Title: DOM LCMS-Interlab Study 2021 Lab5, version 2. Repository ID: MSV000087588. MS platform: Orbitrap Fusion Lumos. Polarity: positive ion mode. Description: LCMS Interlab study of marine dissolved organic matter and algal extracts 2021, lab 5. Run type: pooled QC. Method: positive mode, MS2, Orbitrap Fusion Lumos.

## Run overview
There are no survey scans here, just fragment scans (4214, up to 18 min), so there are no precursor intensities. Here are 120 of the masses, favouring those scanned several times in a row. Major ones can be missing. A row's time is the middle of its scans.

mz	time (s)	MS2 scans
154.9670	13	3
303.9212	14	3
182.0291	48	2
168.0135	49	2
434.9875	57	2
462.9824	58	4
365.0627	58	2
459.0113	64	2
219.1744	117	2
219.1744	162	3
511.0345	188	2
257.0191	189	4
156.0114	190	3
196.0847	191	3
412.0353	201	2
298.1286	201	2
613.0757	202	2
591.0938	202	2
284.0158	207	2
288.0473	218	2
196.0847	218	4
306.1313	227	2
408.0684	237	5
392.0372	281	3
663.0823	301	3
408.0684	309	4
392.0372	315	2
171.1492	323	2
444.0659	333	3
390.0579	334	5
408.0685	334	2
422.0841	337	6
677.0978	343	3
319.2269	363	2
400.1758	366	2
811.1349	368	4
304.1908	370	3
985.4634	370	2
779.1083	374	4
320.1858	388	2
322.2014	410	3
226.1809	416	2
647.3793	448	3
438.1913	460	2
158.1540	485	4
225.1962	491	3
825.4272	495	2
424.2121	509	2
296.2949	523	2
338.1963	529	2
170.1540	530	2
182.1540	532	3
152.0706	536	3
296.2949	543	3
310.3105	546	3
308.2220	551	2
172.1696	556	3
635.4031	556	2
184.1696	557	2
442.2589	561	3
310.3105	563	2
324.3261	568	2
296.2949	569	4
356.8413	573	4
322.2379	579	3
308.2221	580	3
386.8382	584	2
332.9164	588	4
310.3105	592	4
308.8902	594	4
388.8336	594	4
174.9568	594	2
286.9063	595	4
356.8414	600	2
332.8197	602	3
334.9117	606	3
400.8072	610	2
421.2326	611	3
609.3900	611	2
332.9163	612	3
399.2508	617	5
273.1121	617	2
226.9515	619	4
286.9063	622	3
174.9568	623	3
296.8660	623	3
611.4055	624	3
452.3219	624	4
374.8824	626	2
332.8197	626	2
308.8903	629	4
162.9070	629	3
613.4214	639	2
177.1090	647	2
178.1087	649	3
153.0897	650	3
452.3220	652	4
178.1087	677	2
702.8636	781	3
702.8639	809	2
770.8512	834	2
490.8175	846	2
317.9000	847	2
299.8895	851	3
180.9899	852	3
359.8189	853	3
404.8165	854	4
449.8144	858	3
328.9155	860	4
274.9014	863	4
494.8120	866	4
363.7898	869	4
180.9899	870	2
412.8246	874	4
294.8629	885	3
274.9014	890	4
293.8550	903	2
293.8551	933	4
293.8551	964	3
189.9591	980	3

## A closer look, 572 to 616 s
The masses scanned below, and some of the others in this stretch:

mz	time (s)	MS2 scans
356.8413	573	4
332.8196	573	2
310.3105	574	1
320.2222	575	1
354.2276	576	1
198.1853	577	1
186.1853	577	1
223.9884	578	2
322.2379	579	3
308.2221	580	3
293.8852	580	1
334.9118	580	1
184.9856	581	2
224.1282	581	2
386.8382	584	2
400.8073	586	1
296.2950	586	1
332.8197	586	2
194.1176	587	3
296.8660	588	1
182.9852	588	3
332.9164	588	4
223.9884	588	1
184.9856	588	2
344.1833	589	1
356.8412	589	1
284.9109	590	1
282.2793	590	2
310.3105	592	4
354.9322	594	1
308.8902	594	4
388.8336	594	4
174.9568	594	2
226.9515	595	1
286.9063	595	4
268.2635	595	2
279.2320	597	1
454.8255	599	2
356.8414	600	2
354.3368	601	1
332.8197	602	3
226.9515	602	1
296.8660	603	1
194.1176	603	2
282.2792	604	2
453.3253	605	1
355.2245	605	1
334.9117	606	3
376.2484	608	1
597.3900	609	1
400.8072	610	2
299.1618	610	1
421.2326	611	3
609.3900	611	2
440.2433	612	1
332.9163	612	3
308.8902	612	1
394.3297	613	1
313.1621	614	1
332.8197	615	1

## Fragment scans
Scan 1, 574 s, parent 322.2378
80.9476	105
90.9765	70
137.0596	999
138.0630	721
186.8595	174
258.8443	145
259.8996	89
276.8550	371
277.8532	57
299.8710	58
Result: Composition C19H32NO3+; not identified further. Some main peaks are unassigned, so the spectrum may be mixed.

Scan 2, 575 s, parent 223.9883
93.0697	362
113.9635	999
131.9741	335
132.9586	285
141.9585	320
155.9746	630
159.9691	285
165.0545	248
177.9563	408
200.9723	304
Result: Likely inorganic or metal-containing ion.

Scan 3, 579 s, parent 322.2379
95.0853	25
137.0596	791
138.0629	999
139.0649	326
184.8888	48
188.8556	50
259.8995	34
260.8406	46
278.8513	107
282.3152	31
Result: Composition C19H32NO3+; not identified further. Some main peaks are unassigned, so the spectrum may be mixed.

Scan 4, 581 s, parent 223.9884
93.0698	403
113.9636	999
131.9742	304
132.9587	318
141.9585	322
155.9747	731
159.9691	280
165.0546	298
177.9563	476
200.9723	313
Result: Likely inorganic or metal-containing ion.

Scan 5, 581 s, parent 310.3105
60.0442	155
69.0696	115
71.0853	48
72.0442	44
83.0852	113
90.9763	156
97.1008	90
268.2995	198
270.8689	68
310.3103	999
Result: Composition C20H40NO+; not identified further.
Fragment ions:
  m/z 60.0442 C2H6NO+
  m/z 69.0696 C5H9+
  m/z 71.0853 C5H11+
  m/z 72.0442 C3H6NO+
  m/z 83.0852 C6H11+
  m/z 97.1008 C7H13+
  m/z 268.2995 C18H38N+
  m/z 310.3103 C20H40NO+ (precursor)

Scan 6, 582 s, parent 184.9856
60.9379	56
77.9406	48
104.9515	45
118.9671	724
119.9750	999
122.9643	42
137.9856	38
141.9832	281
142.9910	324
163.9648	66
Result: Likely inorganic or metal-containing ion.

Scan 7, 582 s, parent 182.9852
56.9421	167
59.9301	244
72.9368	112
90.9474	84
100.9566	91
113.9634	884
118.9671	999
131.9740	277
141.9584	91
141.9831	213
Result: Likely inorganic or metal-containing ion.

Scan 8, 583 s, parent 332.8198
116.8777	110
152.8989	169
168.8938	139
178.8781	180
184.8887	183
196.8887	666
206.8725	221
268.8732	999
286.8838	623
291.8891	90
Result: Likely inorganic or metal-containing ion.

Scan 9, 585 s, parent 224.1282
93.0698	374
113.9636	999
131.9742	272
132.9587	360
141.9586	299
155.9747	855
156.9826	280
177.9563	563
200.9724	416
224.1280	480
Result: Tentative composition C12H18NO3+. The call may need more than this one scan. Some main peaks are unassigned, so the spectrum may be mixed.

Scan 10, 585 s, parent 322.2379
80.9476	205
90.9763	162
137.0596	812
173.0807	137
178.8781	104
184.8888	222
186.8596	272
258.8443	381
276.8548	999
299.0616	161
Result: Tentative composition C19H32NO3+. Some main peaks are unassigned, so the spectrum may be mixed.

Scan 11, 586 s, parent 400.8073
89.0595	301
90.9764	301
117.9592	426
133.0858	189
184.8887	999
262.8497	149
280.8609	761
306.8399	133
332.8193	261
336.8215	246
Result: Likely inorganic or metal-containing ion.

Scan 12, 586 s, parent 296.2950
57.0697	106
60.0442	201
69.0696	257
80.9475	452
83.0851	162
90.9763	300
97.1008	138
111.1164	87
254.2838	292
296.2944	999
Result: Composition C19H38NO+; not identified further.
Fragment ions:
  m/z 57.0697 C4H9+
  m/z 60.0442 C2H6NO+
  m/z 69.0696 C5H9+
  m/z 83.0851 C6H11+
  m/z 97.1008 C7H13+
  m/z 111.1164 C8H15+
  m/z 254.2838 C17H36N+
  m/z 296.2944 C19H38NO+ (precursor)

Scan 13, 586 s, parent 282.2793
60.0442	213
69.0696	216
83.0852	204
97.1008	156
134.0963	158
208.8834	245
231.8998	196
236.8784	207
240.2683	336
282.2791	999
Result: Composition C18H36NO+; not identified further.

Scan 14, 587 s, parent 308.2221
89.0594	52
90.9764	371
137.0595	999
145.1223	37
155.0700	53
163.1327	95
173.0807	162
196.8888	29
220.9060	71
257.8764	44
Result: Composition C18H30NO3+; not identified further. Class: Phenols.
Fragment ions:
  m/z 137.0595 C8H9O2+
  m/z 155.0700 C8H11O3+
  m/z 163.1327 C8H19O3+

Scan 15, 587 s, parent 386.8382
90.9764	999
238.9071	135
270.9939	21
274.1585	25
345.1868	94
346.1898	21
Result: Likely inorganic or metal-containing ion.

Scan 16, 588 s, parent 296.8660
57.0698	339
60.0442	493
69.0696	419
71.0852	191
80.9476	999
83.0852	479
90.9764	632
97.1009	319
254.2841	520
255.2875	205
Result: Fragments with one fitting formula: 83.0852 C6H11+, 71.0852 C5H11+, 69.0696 C5H9+, 60.0442 C2H6NO+, 57.0698 C4H9+.

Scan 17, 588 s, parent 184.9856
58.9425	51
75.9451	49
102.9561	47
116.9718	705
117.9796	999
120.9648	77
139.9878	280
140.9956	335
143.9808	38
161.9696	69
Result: Likely inorganic or metal-containing ion.

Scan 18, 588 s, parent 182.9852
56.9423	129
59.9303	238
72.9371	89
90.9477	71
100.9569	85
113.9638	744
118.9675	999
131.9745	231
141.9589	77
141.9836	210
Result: Likely inorganic or metal-containing ion.

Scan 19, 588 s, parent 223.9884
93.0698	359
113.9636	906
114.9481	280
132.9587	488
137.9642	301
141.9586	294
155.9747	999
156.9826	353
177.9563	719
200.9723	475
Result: Likely inorganic or metal-containing ion.

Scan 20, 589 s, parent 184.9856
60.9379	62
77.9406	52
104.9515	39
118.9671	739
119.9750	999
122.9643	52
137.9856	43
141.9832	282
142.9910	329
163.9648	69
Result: Likely inorganic or metal-containing ion.

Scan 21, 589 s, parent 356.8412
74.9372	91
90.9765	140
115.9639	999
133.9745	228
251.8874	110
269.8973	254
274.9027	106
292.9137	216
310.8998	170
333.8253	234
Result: Likely inorganic or metal-containing ion.

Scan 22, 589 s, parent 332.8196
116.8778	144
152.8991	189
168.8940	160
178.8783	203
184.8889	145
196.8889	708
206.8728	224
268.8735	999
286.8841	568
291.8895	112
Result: Likely inorganic or metal-containing ion.

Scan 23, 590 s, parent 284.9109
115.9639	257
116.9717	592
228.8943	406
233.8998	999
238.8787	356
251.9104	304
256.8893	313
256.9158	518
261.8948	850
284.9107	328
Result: Likely inorganic or metal-containing ion.

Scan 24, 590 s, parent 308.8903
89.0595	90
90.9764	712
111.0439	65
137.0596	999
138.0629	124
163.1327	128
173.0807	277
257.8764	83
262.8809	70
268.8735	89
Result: Fragments with one fitting formula: 89.0595 C4H9O2+.

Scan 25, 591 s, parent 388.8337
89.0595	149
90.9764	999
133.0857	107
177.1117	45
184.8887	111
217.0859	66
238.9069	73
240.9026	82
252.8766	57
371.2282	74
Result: Likely inorganic or metal-containing ion.

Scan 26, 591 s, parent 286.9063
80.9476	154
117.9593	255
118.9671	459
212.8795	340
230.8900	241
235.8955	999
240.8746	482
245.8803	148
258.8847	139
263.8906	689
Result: Likely inorganic or metal-containing ion.

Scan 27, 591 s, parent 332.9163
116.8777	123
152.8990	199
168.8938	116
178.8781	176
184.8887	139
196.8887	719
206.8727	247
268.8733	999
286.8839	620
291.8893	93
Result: Likely inorganic or metal-containing ion.

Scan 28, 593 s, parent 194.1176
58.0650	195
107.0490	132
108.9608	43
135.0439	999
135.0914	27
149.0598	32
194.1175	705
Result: C11H16NO2+; most likely C11H16NO2 as [M]+. No structure assigned.
Fragment ions:
  m/z 58.0650 C3H8N+
  m/z 107.0490 C7H7O+
  m/z 135.0439 C8H7O2+
  m/z 194.1175 C11H16NO2+ (precursor)
Ranked candidates for C11H16NO2 [M]+:
  (4-carboxyphenyl)methyl-trimethylazanium, C[N+](C)(C)Cc1ccc(C(=O)O)cc1, p=0.57
  (3-carboxyphenyl)methyl-trimethylazanium, C[N+](C)(C)Cc1cccc(C(=O)O)c1, p=0.06
  something else, p=0.37

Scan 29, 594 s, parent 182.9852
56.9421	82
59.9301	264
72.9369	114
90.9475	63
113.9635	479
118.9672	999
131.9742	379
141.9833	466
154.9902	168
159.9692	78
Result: Likely inorganic or metal-containing ion.

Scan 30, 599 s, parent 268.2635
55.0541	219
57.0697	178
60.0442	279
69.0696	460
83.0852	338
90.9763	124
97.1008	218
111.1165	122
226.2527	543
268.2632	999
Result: Tentative composition C17H34NO+.
Fragment ions:
  m/z 55.0541 C4H7+
  m/z 57.0697 C4H9+
  m/z 60.0442 C2H6NO+
  m/z 69.0696 C5H9+
  m/z 83.0852 C6H11+
  m/z 97.1008 C7H13+
  m/z 111.1165 C8H15+
  m/z 226.2527 C15H32N+
  m/z 268.2632 C17H34NO+ (precursor)

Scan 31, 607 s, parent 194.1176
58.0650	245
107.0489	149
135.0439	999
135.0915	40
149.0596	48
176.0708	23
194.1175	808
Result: C11H16NO2+; most likely C11H16NO2 as [M]+. No structure assigned.
Fragment ions:
  m/z 58.0650 C3H8N+
  m/z 107.0489 C7H7O+
  m/z 135.0439 C8H7O2+
  m/z 149.0596 C9H9O2+
  m/z 194.1175 C11H16NO2+ (precursor)
Ranked candidates for C11H16NO2 [M]+:
  (4-carboxyphenyl)methyl-trimethylazanium, C[N+](C)(C)Cc1ccc(C(=O)O)cc1, p=0.57
  (3-carboxyphenyl)methyl-trimethylazanium, C[N+](C)(C)Cc1cccc(C(=O)O)c1, p=0.06
  something else, p=0.37

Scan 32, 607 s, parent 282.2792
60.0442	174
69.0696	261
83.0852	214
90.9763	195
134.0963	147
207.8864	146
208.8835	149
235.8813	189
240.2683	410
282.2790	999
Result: Composition C18H36NO+; not identified further.

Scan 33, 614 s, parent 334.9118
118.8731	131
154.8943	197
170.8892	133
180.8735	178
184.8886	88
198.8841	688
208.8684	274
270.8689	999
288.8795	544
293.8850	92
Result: Likely inorganic or metal-containing ion.

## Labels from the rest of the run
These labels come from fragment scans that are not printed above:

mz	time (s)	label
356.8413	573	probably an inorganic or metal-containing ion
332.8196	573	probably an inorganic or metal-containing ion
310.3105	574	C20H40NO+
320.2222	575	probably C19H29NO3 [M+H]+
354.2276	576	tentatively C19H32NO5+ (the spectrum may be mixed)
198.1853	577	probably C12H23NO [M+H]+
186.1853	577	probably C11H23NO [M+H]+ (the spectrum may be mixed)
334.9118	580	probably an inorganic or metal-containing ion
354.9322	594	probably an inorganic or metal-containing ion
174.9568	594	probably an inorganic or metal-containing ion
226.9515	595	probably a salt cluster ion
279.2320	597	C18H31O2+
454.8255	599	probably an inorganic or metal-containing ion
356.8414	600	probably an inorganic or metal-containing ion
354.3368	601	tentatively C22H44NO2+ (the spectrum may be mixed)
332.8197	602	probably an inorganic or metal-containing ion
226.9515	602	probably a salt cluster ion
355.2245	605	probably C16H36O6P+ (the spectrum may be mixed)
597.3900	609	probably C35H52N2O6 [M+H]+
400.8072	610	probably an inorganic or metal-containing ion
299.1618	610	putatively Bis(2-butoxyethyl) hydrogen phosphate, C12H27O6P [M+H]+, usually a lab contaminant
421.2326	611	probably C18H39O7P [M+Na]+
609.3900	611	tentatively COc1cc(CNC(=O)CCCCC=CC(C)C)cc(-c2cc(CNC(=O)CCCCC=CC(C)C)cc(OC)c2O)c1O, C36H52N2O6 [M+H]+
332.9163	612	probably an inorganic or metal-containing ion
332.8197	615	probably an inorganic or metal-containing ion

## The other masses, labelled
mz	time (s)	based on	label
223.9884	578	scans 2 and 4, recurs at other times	probably an inorganic or metal-containing ion (perhaps background, or a peak's tail)
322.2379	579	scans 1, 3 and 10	probably C19H32NO3+ (the spectrum may be mixed)
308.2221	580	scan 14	C18H30NO3+
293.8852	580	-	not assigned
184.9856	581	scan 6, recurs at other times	probably an inorganic or metal-containing ion (perhaps background, or a peak's tail)
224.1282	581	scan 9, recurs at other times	tentatively C12H18NO3+ (the spectrum may be mixed) (perhaps background, or a peak's tail)
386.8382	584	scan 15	probably an inorganic or metal-containing ion
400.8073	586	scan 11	probably an inorganic or metal-containing ion
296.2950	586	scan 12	C19H38NO+
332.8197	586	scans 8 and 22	probably an inorganic or metal-containing ion
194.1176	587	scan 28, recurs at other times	probably C11H16NO2 [M]+ (perhaps background, or a peak's tail)
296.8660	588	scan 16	not assigned
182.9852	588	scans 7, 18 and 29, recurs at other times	probably an inorganic or metal-containing ion (perhaps background, or a peak's tail)
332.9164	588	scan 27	probably an inorganic or metal-containing ion
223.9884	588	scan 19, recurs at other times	probably an inorganic or metal-containing ion (perhaps background, or a peak's tail)
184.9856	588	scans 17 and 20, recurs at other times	probably an inorganic or metal-containing ion (perhaps background, or a peak's tail)
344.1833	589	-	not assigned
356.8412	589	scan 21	probably an inorganic or metal-containing ion
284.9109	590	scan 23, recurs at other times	probably an inorganic or metal-containing ion (perhaps background, or a peak's tail)
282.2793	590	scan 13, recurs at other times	probably C18H36NO+ (perhaps background, or a peak's tail)
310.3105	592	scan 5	C20H40NO+
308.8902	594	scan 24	not assigned
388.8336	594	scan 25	probably an inorganic or metal-containing ion
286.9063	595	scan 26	probably an inorganic or metal-containing ion
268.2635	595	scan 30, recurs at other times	tentatively C17H34NO+ (perhaps background, or a peak's tail)
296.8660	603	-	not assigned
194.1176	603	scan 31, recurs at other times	probably C11H16NO2 [M]+ (perhaps background, or a peak's tail)
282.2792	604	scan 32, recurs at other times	probably C18H36NO+ (perhaps background, or a peak's tail)
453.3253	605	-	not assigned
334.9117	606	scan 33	probably an inorganic or metal-containing ion
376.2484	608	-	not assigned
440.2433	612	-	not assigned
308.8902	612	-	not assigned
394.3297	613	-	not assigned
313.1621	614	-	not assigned